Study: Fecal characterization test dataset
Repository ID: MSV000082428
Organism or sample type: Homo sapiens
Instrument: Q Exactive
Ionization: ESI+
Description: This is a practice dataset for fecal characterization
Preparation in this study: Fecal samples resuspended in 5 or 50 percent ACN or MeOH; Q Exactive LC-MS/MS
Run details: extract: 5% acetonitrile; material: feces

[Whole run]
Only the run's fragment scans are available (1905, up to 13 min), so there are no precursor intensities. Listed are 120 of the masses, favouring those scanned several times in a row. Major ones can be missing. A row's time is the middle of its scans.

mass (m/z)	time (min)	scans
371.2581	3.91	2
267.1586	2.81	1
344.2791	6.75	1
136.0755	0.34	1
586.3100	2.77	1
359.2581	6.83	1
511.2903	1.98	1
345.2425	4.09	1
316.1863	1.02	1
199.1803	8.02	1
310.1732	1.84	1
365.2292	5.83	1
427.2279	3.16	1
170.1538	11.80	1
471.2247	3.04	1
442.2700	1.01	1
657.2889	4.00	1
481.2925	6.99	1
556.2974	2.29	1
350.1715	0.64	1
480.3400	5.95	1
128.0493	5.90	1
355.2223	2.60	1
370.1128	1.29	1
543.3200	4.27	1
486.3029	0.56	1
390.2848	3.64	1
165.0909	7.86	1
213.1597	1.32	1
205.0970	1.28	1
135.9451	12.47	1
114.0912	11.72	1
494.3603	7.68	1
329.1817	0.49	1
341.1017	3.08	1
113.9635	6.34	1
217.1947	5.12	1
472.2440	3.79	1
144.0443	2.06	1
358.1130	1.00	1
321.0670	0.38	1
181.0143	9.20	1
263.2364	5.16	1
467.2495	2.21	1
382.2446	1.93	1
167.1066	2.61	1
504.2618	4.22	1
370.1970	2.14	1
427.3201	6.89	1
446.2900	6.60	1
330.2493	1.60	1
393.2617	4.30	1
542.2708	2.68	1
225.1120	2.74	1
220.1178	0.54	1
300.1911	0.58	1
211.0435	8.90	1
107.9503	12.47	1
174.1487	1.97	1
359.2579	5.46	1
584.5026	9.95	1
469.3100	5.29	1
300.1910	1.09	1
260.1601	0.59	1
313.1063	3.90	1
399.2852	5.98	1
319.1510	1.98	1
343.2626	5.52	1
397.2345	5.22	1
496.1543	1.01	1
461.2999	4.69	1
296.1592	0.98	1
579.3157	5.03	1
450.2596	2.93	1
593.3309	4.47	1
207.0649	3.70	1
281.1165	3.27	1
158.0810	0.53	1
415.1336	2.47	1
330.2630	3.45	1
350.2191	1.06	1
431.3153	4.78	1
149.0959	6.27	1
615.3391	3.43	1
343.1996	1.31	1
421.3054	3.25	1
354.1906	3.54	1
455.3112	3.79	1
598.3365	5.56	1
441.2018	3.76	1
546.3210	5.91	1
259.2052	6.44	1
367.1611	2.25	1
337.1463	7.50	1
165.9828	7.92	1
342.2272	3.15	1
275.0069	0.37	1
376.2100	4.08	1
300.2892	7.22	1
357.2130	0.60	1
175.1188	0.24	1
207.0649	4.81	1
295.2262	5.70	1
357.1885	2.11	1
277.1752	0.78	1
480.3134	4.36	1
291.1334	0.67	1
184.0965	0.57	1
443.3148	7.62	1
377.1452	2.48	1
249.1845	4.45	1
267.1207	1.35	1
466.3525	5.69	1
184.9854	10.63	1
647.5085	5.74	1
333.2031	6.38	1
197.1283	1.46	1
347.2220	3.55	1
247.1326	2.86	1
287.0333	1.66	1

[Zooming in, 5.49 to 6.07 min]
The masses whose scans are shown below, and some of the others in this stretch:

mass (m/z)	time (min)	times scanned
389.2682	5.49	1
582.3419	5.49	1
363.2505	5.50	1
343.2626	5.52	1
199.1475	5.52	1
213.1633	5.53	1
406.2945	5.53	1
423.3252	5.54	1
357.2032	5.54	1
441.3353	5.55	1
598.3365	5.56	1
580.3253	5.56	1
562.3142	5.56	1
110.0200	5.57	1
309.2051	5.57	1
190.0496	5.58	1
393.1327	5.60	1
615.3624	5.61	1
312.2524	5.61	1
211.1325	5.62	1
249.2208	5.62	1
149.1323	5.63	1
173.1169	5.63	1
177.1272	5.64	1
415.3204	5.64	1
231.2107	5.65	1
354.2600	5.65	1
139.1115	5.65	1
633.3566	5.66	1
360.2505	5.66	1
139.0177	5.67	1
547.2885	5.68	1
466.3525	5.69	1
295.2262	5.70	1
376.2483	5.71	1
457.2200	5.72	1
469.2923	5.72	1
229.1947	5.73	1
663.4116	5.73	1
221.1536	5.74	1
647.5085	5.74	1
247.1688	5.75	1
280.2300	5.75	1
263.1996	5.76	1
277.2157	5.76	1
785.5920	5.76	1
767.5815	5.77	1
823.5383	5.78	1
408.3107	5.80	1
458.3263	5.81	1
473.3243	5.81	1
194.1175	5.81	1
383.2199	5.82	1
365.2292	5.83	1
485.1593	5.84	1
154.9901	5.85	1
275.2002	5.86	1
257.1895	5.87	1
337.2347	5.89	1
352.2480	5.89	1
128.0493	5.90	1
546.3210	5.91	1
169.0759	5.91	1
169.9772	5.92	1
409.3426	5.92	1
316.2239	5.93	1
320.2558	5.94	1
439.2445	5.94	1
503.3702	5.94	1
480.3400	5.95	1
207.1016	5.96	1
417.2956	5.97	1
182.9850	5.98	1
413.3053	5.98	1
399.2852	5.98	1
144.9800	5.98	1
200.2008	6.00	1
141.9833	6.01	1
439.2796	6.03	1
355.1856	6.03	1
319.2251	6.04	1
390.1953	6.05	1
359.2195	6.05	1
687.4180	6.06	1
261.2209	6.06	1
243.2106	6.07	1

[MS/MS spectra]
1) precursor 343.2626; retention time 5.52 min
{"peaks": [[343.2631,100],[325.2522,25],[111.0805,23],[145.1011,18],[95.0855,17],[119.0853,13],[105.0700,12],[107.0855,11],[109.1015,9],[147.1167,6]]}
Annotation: The ion is C23H35O2+. Estimated probability 1.00.
Fragment ions: m/z 343.2631 precursor; m/z 325.2522 C23H33O+ (loss of H2O); m/z 147.1167 C11H15+; m/z 145.1011 C11H13+; m/z 119.0853 C9H11+; m/z 111.0805 C7H11O+; m/z 109.1015 C8H13+; m/z 107.0855 C8H11+; m/z 105.0700 C8H9+; m/z 95.0855 C7H11+

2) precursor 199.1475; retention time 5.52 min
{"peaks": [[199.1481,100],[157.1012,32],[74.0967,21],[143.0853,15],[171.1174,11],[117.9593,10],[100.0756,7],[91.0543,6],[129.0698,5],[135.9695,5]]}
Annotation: The ion is C15H19+. Estimated probability 1.00.
Fragment ions: m/z 199.1481 precursor; m/z 171.1174 C13H15+ (loss of C2H4); m/z 157.1012 C12H13+ (loss of C3H6); m/z 143.0853 C11H11+ (loss of C4H8); m/z 129.0698 C10H9+ (loss of C5H10); m/z 91.0543 C7H7+

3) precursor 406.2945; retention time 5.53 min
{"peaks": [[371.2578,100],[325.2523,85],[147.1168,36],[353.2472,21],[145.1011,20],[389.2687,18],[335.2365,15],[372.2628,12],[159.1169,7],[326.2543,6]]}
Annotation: The ion is C24H40NO4+. Estimated probability 1.00. Class: Steroids and steroid derivatives.
Fragment ions: m/z 389.2687 C24H37O4+ (loss of NH3); m/z 371.2578 C24H35O3+ (loss of H2O + NH3); m/z 353.2472 C24H33O2+ (loss of 2 H2O + NH3); m/z 335.2365 C24H31O+; m/z 325.2523 C23H33O+; m/z 159.1169 C12H15+; m/z 147.1168 C11H15+; m/z 145.1011 C11H13+

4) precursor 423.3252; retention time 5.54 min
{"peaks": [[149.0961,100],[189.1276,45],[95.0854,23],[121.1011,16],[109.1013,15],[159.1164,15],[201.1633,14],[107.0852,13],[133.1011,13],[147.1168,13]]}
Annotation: The ion is C29H43O2+. Estimated probability 0.99. Class: Prenol lipids.
Fragment ions: m/z 201.1633 C15H21+; m/z 189.1276 C13H17O+; m/z 159.1164 C12H15+; m/z 149.0961 C10H13O+; m/z 147.1168 C11H15+; m/z 133.1011 C10H13+; m/z 121.1011 C9H13+; m/z 109.1013 C8H13+; m/z 107.0852 C8H11+; m/z 95.0854 C7H11+

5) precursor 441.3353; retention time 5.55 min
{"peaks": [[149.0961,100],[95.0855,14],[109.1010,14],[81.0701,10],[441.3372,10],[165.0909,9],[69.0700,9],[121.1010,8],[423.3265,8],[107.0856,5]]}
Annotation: The ion is C29H45O3+. Estimated probability 1.00.
Fragment ions: m/z 441.3372 precursor; m/z 423.3265 C29H43O2+ (loss of H2O); m/z 165.0909 C10H13O2+; m/z 149.0961 C10H13O+; m/z 121.1010 C9H13+; m/z 109.1010 C8H13+; m/z 107.0856 C8H11+; m/z 95.0855 C7H11+; m/z 81.0701 C6H9+; m/z 69.0700 C5H9+

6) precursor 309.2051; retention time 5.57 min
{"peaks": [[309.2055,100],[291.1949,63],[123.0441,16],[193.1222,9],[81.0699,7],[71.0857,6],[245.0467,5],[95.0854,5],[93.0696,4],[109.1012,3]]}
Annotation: The ion is C18H29O4+. Estimated probability 0.96.
Fragment ions: m/z 309.2055 precursor; m/z 291.1949 C18H27O3+ (loss of H2O); m/z 193.1222 C12H17O2+; m/z 123.0441 C7H7O2+; m/z 109.1012 C8H13+; m/z 95.0854 C7H11+; m/z 93.0696 C7H9+; m/z 81.0699 C6H9+; m/z 71.0857 C5H11+

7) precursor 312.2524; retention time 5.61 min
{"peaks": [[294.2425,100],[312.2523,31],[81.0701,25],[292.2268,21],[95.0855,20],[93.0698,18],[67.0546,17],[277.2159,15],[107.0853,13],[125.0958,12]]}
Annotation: The ion is C18H34NO3+. Estimated probability 0.97.
Fragment ions: m/z 312.2523 precursor; m/z 294.2425 C18H32NO2+ (loss of H2O); m/z 277.2159 C18H29O2+ (loss of H2O + NH3); m/z 125.0958 C8H13O+; m/z 107.0853 C8H11+; m/z 95.0855 C7H11+; m/z 93.0698 C7H9+; m/z 81.0701 C6H9+; m/z 67.0546 C5H7+

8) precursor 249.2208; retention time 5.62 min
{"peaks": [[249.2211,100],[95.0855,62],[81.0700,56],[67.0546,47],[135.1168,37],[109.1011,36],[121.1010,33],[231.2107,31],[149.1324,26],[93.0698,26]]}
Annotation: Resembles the [M+H-H2O]+ spectrum of FA 16:1 (m/z 237.2213); the precursor differs by +C. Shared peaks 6, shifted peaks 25. Ion formula C17H29O+. The scaffold is a hypothesis.
Fragment ions: m/z 249.2211 precursor; m/z 231.2107 C17H27+ (loss of H2O); m/z 149.1324 C11H17+; m/z 135.1168 C10H15+; m/z 121.1010 C9H13+; m/z 109.1011 C8H13+; m/z 95.0855 C7H11+; m/z 93.0698 C7H9+; m/z 81.0700 C6H9+; m/z 67.0546 C5H7+

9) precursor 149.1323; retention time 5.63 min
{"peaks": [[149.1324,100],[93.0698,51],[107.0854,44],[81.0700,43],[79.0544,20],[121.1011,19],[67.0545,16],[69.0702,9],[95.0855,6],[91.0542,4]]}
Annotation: The ion is C11H17+. Estimated probability 1.00.
Fragment ions: m/z 149.1324 precursor; m/z 121.1011 C9H13+ (loss of C2H4); m/z 107.0854 C8H11+ (loss of C3H6); m/z 95.0855 C7H11+ (loss of C4H6); m/z 93.0698 C7H9+ (loss of C4H8); m/z 91.0542 C7H7+ (loss of C4H10); m/z 81.0700 C6H9+ (loss of C5H8); m/z 79.0544 C6H7+ (loss of C5H10); m/z 69.0702 C5H9+ (loss of C6H8); m/z 67.0545 C5H7+ (loss of C6H10)

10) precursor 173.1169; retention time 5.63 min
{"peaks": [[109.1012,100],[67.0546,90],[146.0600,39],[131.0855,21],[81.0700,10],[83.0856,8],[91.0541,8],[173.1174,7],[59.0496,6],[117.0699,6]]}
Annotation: C9H17O3+; most likely C9H16O3 as [M+H]+. No structure assigned. Estimated probability 0.95.
Fragment ions: m/z 173.1174 precursor; m/z 109.1012 C8H13+ (loss of CH2O2 + H2O); m/z 91.0541 C7H7+; m/z 83.0856 C6H11+ (loss of C3H6O3); m/z 81.0700 C6H9+ (loss of C3H8O3); m/z 67.0546 C5H7+; m/z 59.0496 C3H7O+

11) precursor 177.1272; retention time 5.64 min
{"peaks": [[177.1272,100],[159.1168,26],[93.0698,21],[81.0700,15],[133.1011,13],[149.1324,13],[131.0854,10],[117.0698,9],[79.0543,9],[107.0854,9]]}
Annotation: The ion is C12H17O+. Estimated probability 1.00.
Fragment ions: m/z 177.1272 precursor; m/z 159.1168 C12H15+ (loss of H2O); m/z 149.1324 C11H17+ (loss of CO); m/z 133.1011 C10H13+ (loss of C2H4O); m/z 131.0854 C10H11+ (loss of C2H6O); m/z 117.0698 C9H9+ (loss of C3H8O); m/z 107.0854 C8H11+ (loss of C4H6O); m/z 93.0698 C7H9+ (loss of C5H8O); m/z 81.0700 C6H9+ (loss of C6H8O); m/z 79.0543 C6H7+ (loss of C6H10O)

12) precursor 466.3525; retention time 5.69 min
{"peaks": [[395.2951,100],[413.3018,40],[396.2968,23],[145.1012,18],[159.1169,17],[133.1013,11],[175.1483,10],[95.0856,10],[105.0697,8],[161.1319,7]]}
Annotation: C27H48NO5+; most likely C27H44O5 as [M+NH4]+. No structure assigned. Estimated probability 0.89. Class: Steroids and steroid derivatives.
Fragment ions: m/z 395.2951 C27H39O2+; m/z 175.1483 C13H19+; m/z 161.1319 C12H17+; m/z 159.1169 C12H15+; m/z 145.1012 C11H13+; m/z 133.1013 C10H13+; m/z 105.0697 C8H9+; m/z 95.0856 C7H11+
Candidates for C27H44O5 [M+NH4]+, with the chance of each: 0.15 CC(=CCCC(C)C1CCC2C3C(O)CC4CC(O)CCC4(C)C3CC(O)C12C)C(=O)O; 0.07 C=CCC1C(O)C2C(CC(O)C3(C)C(C(C)CCC(=O)O)CCC23)C2(C)CCC(O)CC12; 0.78 other

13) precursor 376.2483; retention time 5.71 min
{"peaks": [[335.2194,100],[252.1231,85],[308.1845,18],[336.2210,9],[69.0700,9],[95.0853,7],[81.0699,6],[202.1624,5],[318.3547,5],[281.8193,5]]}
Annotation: Low-mass fragments fit 95.0853 C7H11+, 81.0699 C6H9+, 69.0700 C5H9+. No formula scored well. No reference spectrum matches.

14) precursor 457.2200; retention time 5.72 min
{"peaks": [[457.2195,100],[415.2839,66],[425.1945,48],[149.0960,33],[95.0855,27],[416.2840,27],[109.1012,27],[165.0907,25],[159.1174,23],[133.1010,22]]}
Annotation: Losses from the precursor: CH4O to 425.1945. Low-mass fragments fit 149.0960 C10H13O+, 133.1010 C10H13+, 109.1012 C8H13+, 95.0855 C7H11+. No formula scored well. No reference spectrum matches.

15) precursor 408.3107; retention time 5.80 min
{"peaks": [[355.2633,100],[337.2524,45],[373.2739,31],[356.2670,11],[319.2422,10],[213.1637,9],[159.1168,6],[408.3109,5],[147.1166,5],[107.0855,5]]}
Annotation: [M+NH4]+ of C24H38O4; a weak lead is 7alpha-hydroxy-3-oxo-5beta-cholan-24-oate, CC(CCC(=O)O)C1CCC2C3C(O)CC4CC(=O)CCC4(C)C3CCC12C or something close to it. Estimated probability 0.68. Class: Steroids and steroid derivatives.
Fragment ions: m/z 408.3109 precursor; m/z 373.2739 C24H37O3+ (loss of H2O + NH3); m/z 355.2633 C24H35O2+ (loss of 2 H2O + NH3); m/z 337.2524 C24H33O+; m/z 319.2422 C24H31+; m/z 213.1637 C16H21+; m/z 159.1168 C12H15+; m/z 147.1166 C11H15+; m/z 107.0855 C8H11+

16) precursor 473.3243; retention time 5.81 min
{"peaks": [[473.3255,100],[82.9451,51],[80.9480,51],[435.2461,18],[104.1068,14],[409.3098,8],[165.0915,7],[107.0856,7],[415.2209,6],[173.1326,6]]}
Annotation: Losses from the precursor: CH2O2 + H2O to 409.3098. Low-mass fragments fit 173.1326 C13H17+, 165.0915 C10H13O2+, 107.0856 C8H11+, 104.1068 C5H14NO+. No formula scored well. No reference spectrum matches.

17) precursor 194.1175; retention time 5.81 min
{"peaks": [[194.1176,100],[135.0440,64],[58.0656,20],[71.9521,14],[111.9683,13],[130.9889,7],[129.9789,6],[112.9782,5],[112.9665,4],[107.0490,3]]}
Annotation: C11H16NO2+; most likely C11H16NO2 as [M]+. No structure assigned. Estimated probability 0.80.
Fragment ions: m/z 194.1176 precursor; m/z 135.0440 C8H7O2+ (loss of C3H9N); m/z 107.0490 C7H7O+ (loss of C4H9NO); m/z 58.0656 C3H8N+
Candidates for C11H16NO2 [M]+, with the chance of each: 0.48 (4-carboxyphenyl)methyl-trimethylazanium, C[N+](C)(C)Cc1ccc(C(=O)O)cc1; 0.03 (3-carboxyphenyl)methyl-trimethylazanium, C[N+](C)(C)Cc1cccc(C(=O)O)c1; 0.49 other

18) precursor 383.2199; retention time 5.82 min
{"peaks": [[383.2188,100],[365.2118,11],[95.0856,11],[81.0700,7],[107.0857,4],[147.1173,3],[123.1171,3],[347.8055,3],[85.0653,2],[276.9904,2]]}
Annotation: Tentative composition C22H32NaO4+. This scan alone may not settle the call. Estimated probability 0.77.
Fragment ions: m/z 383.2188 precursor; m/z 147.1173 C11H15+; m/z 123.1171 C9H15+; m/z 107.0857 C8H11+; m/z 95.0856 C7H11+; m/z 85.0653 C5H9O+; m/z 81.0700 C6H9+

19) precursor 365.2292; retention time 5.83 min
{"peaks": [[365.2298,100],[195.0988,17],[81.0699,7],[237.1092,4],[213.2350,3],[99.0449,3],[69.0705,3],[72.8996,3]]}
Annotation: Tentative composition C19H34NaO5+. Estimated probability 0.71.
Fragment ions: m/z 365.2298 precursor; m/z 237.1092 C11H18NaO4+; m/z 195.0988 C9H16NaO3+; m/z 99.0449 C5H7O2+; m/z 81.0699 C6H9+; m/z 69.0705 C5H9+

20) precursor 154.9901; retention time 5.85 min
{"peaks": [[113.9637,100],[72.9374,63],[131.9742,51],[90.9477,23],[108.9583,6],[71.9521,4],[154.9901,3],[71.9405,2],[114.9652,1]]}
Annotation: Likely inorganic or metal-containing ion. Estimated probability 0.80.

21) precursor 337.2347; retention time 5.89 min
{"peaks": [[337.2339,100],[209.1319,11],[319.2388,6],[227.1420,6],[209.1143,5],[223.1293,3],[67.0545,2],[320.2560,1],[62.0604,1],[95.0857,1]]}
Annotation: Tentative composition C18H34NaO4+. This scan alone may not settle the call.

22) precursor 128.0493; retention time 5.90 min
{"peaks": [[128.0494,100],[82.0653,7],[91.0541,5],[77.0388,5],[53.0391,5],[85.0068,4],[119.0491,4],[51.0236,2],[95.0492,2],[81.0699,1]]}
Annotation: Tentative composition C9H6N+.

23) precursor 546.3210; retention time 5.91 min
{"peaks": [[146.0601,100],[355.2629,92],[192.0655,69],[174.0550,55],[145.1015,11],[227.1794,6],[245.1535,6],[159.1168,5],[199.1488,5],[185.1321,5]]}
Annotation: Tentative composition C34H44NO5+. This ion alone may not settle the call. Estimated probability 0.78.
Fragment ions: m/z 355.2629 C24H35O2+; m/z 245.1535 C16H21O2+; m/z 227.1794 C17H23+; m/z 199.1488 C15H19+; m/z 192.0655 C10H10NO3+; m/z 185.1321 C14H17+; m/z 174.0550 C10H8NO2+; m/z 159.1168 C12H15+; m/z 146.0601 C9H8NO+; m/z 145.1015 C11H13+

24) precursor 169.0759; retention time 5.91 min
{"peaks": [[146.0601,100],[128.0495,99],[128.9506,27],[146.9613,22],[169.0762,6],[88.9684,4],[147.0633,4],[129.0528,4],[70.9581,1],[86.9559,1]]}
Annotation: Reads as calcium adduct ion (CaC5H13N4+). Estimated probability 0.74.

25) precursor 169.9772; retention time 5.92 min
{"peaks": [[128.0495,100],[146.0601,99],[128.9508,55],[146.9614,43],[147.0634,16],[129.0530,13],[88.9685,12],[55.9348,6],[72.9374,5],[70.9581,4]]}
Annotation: Likely inorganic or metal-containing ion. Estimated probability 0.80.

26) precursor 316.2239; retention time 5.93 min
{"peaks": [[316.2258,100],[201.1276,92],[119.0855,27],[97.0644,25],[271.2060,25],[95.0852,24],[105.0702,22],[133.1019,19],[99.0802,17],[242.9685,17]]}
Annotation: Low-mass fragments fit 119.0855 C9H11+, 105.0702 C8H9+, 99.0802 C6H11O+, 97.0644 C6H9O+, 95.0852 C7H11+. No formula scored well. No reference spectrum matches.

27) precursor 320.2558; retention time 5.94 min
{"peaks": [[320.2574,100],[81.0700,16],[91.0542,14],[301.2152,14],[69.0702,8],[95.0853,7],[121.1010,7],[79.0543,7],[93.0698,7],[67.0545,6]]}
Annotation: Tentative composition C18H35NNaO2+. This ion alone may not settle the call. Estimated probability 0.79.
Fragment ions: m/z 320.2574 precursor; m/z 121.1010 C9H13+; m/z 95.0853 C7H11+; m/z 93.0698 C7H9+; m/z 91.0542 C7H7+; m/z 81.0700 C6H9+; m/z 79.0543 C6H7+; m/z 69.0702 C5H9+; m/z 67.0545 C5H7+

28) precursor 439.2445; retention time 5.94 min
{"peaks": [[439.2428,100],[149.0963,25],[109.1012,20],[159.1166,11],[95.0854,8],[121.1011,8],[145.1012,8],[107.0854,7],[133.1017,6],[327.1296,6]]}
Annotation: Tentative composition C25H36NaO5+. Estimated probability 0.54.
Fragment ions: m/z 439.2428 precursor; m/z 159.1166 C12H15+; m/z 149.0963 C10H13O+; m/z 145.1012 C11H13+; m/z 133.1017 C10H13+; m/z 121.1011 C9H13+; m/z 109.1012 C8H13+; m/z 107.0854 C8H11+; m/z 95.0854 C7H11+

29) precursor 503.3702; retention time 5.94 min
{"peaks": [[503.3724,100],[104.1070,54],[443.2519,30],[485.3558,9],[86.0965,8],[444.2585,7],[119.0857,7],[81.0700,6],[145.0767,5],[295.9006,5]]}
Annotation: Low-mass fragments fit 119.0857 C9H11+, 104.1070 C5H14NO+, 86.0965 C5H12N+, 81.0700 C6H9+. No formula scored well. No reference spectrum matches.

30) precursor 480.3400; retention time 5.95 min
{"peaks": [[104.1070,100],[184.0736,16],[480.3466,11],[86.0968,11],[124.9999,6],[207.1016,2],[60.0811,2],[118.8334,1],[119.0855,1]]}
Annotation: Low-mass fragments fit 104.1070 C5H14NO+, 86.0968 C5H12N+. No formula scored well. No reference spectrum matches.

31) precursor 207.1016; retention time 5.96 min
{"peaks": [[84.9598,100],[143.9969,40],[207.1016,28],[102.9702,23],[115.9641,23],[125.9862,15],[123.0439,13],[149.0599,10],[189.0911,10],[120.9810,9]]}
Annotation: The ion is C12H15O3+. Much of the strong signal is not assigned to this ion.

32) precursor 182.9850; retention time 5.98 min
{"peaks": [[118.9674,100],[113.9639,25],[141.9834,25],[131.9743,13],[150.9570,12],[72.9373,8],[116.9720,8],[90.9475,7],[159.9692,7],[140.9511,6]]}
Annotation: Likely inorganic or metal-containing ion. Estimated probability 0.80.

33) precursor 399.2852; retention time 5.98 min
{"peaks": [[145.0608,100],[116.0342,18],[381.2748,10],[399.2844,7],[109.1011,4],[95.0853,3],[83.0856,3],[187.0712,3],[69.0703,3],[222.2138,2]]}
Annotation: The ion is C21H39N2O5+. Estimated probability 0.92. Class: Carboxylic acids and derivatives.
Fragment ions: m/z 399.2844 precursor; m/z 381.2748 C21H37N2O4+ (loss of H2O); m/z 145.0608 C5H9N2O3+; m/z 116.0342 C4H6NO3+

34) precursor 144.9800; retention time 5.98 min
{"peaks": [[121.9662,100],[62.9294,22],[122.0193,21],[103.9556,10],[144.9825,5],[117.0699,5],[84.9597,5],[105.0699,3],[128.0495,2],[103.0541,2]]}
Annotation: Likely inorganic or metal-containing ion. Estimated probability 0.80.

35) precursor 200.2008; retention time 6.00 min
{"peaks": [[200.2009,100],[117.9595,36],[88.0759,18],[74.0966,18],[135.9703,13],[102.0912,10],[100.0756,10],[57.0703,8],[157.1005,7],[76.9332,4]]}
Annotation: The ion is C12H26NO+. This scan alone may not settle the call.

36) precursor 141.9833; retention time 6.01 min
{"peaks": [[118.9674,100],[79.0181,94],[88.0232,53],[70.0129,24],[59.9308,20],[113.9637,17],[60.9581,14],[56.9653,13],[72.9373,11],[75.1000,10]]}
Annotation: Low-mass fragments fit 79.0181 C5H3O+. No formula scored well. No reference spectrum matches.

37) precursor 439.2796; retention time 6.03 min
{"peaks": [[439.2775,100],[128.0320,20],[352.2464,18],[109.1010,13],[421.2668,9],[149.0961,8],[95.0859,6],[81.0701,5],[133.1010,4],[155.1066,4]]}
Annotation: C21H40N2NaO6+; most likely C21H40N2O6 as [M+Na]+. No structure assigned. Estimated probability 0.95. Class: Carboxylic acids and derivatives.
Fragment ions: m/z 439.2775 precursor; m/z 421.2668 C21H38N2NaO5+ (loss of H2O); m/z 352.2464 C18H35NNaO4+ (loss of C3H5NO2); m/z 155.1066 C9H15O2+; m/z 149.0961 C10H13O+; m/z 133.1010 C10H13+; m/z 128.0320 C3H7NNaO3+; m/z 109.1010 C8H13+; m/z 95.0859 C7H11+; m/z 81.0701 C6H9+
Candidates for C21H40N2O6 [M+Na]+, with the chance of each: 0.09 CCCCCCCCCCCCCC(O)CC(=O)NCC(=O)NC(CO)C(=O)O (in silico); 0.07 CC(C)CCCCCCCCCCC(O)CC(=O)NCC(=O)NC(CO)C(=O)O (in silico); 0.84 other

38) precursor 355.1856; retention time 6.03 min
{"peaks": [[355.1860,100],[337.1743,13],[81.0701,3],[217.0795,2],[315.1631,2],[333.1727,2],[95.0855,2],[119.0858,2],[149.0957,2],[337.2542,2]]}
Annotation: Losses from the precursor: H2O to 337.1743. Low-mass fragments fit 149.0957 C10H13O+, 119.0858 C9H11+, 95.0855 C7H11+, 81.0701 C6H9+. Candidate ion formulas, none certain: C20H32ClOS+ 0.16. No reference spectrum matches.

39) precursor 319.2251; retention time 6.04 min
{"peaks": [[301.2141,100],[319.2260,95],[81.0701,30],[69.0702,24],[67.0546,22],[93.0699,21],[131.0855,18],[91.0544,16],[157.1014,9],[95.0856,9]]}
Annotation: The ion is C18H32NaO3+. This scan alone may not settle the call. Estimated probability 0.98.
Fragment ions: m/z 319.2260 precursor; m/z 301.2141 C18H30NaO2+ (loss of H2O); m/z 157.1014 C12H13+; m/z 131.0855 C10H11+; m/z 95.0856 C7H11+; m/z 93.0699 C7H9+; m/z 91.0544 C7H7+; m/z 81.0701 C6H9+; m/z 69.0702 C5H9+; m/z 67.0546 C5H7+

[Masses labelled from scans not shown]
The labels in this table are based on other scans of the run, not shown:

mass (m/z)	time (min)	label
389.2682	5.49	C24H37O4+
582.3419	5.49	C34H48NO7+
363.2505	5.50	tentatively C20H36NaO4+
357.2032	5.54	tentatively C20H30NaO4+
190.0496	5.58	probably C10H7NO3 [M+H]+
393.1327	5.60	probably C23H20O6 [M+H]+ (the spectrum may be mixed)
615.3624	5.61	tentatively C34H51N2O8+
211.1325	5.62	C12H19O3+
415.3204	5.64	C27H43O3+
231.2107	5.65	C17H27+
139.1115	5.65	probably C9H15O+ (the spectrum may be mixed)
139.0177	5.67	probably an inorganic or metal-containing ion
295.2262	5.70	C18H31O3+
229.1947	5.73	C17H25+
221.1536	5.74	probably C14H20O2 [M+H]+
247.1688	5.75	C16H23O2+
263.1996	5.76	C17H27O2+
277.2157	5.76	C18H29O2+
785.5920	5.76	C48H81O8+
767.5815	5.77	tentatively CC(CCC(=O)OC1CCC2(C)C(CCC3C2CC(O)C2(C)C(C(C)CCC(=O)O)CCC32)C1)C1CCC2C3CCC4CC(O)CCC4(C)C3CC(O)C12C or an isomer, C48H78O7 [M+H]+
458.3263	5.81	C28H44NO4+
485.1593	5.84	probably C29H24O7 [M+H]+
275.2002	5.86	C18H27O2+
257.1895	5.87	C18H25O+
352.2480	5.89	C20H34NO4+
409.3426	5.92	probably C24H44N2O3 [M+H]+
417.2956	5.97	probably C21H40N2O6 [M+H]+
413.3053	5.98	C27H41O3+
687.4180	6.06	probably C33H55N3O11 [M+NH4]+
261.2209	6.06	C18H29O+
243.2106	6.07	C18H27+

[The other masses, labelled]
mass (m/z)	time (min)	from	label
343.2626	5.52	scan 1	C23H35O2+
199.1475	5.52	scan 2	C15H19+
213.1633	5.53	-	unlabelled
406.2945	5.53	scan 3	C24H40NO4+
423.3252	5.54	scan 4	C29H43O2+
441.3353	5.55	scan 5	C29H45O3+
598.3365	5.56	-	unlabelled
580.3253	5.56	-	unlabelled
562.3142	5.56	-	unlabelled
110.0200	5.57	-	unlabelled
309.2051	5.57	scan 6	C18H29O4+
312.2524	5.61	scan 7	C18H34NO3+
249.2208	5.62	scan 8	C17H29O+
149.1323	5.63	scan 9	C11H17+
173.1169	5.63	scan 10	probably C9H16O3 [M+H]+
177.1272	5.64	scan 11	C12H17O+
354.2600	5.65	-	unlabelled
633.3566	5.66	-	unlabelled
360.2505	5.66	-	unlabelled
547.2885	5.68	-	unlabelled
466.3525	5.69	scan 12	probably C27H44O5 [M+NH4]+
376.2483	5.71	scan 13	unlabelled
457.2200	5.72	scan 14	unlabelled
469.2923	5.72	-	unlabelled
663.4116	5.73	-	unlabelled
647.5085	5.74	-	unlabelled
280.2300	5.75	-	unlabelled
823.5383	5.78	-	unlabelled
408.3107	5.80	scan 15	tentatively 7alpha-hydroxy-3-oxo-5beta-cholan-24-oate or an isomer, C24H38O4 [M+NH4]+
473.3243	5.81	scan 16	unlabelled
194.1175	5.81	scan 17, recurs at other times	probably C11H16NO2 [M]+ (perhaps background, or a peak's tail)
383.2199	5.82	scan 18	tentatively C22H32NaO4+
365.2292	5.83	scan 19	tentatively C19H34NaO5+
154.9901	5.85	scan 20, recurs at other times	probably an inorganic or metal-containing ion (perhaps background, or a peak's tail)
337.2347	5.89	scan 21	tentatively C18H34NaO4+
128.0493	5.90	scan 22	tentatively C9H6N+
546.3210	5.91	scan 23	tentatively C34H44NO5+
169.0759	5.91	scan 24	probably a calcium adduct ion
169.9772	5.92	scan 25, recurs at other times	probably an inorganic or metal-containing ion (perhaps background, or a peak's tail)
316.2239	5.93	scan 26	unlabelled
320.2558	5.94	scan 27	tentatively C18H35NNaO2+
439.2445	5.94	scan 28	tentatively C25H36NaO5+
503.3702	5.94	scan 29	unlabelled
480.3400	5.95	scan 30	unlabelled
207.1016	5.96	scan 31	probably C12H15O3+ (the spectrum may be mixed)
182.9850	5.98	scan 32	probably an inorganic or metal-containing ion
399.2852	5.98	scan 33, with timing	probably [M+H-H2O]+ of the molecule that gives 417.2956 (C21H40N2O6)
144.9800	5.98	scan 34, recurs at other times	probably an inorganic or metal-containing ion (perhaps background, or a peak's tail)
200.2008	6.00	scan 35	probably C12H26NO+
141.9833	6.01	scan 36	unlabelled
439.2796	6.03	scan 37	probably C21H40N2O6 [M+Na]+
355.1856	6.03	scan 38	unlabelled
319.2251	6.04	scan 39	probably C18H32NaO3+
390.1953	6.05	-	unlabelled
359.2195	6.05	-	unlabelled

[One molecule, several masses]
- At 5.97 min, 2 masses probably come from one molecule, C21H40N2O6: 417.2956 [M+H]+ and 399.2852 [M+H-H2O]+.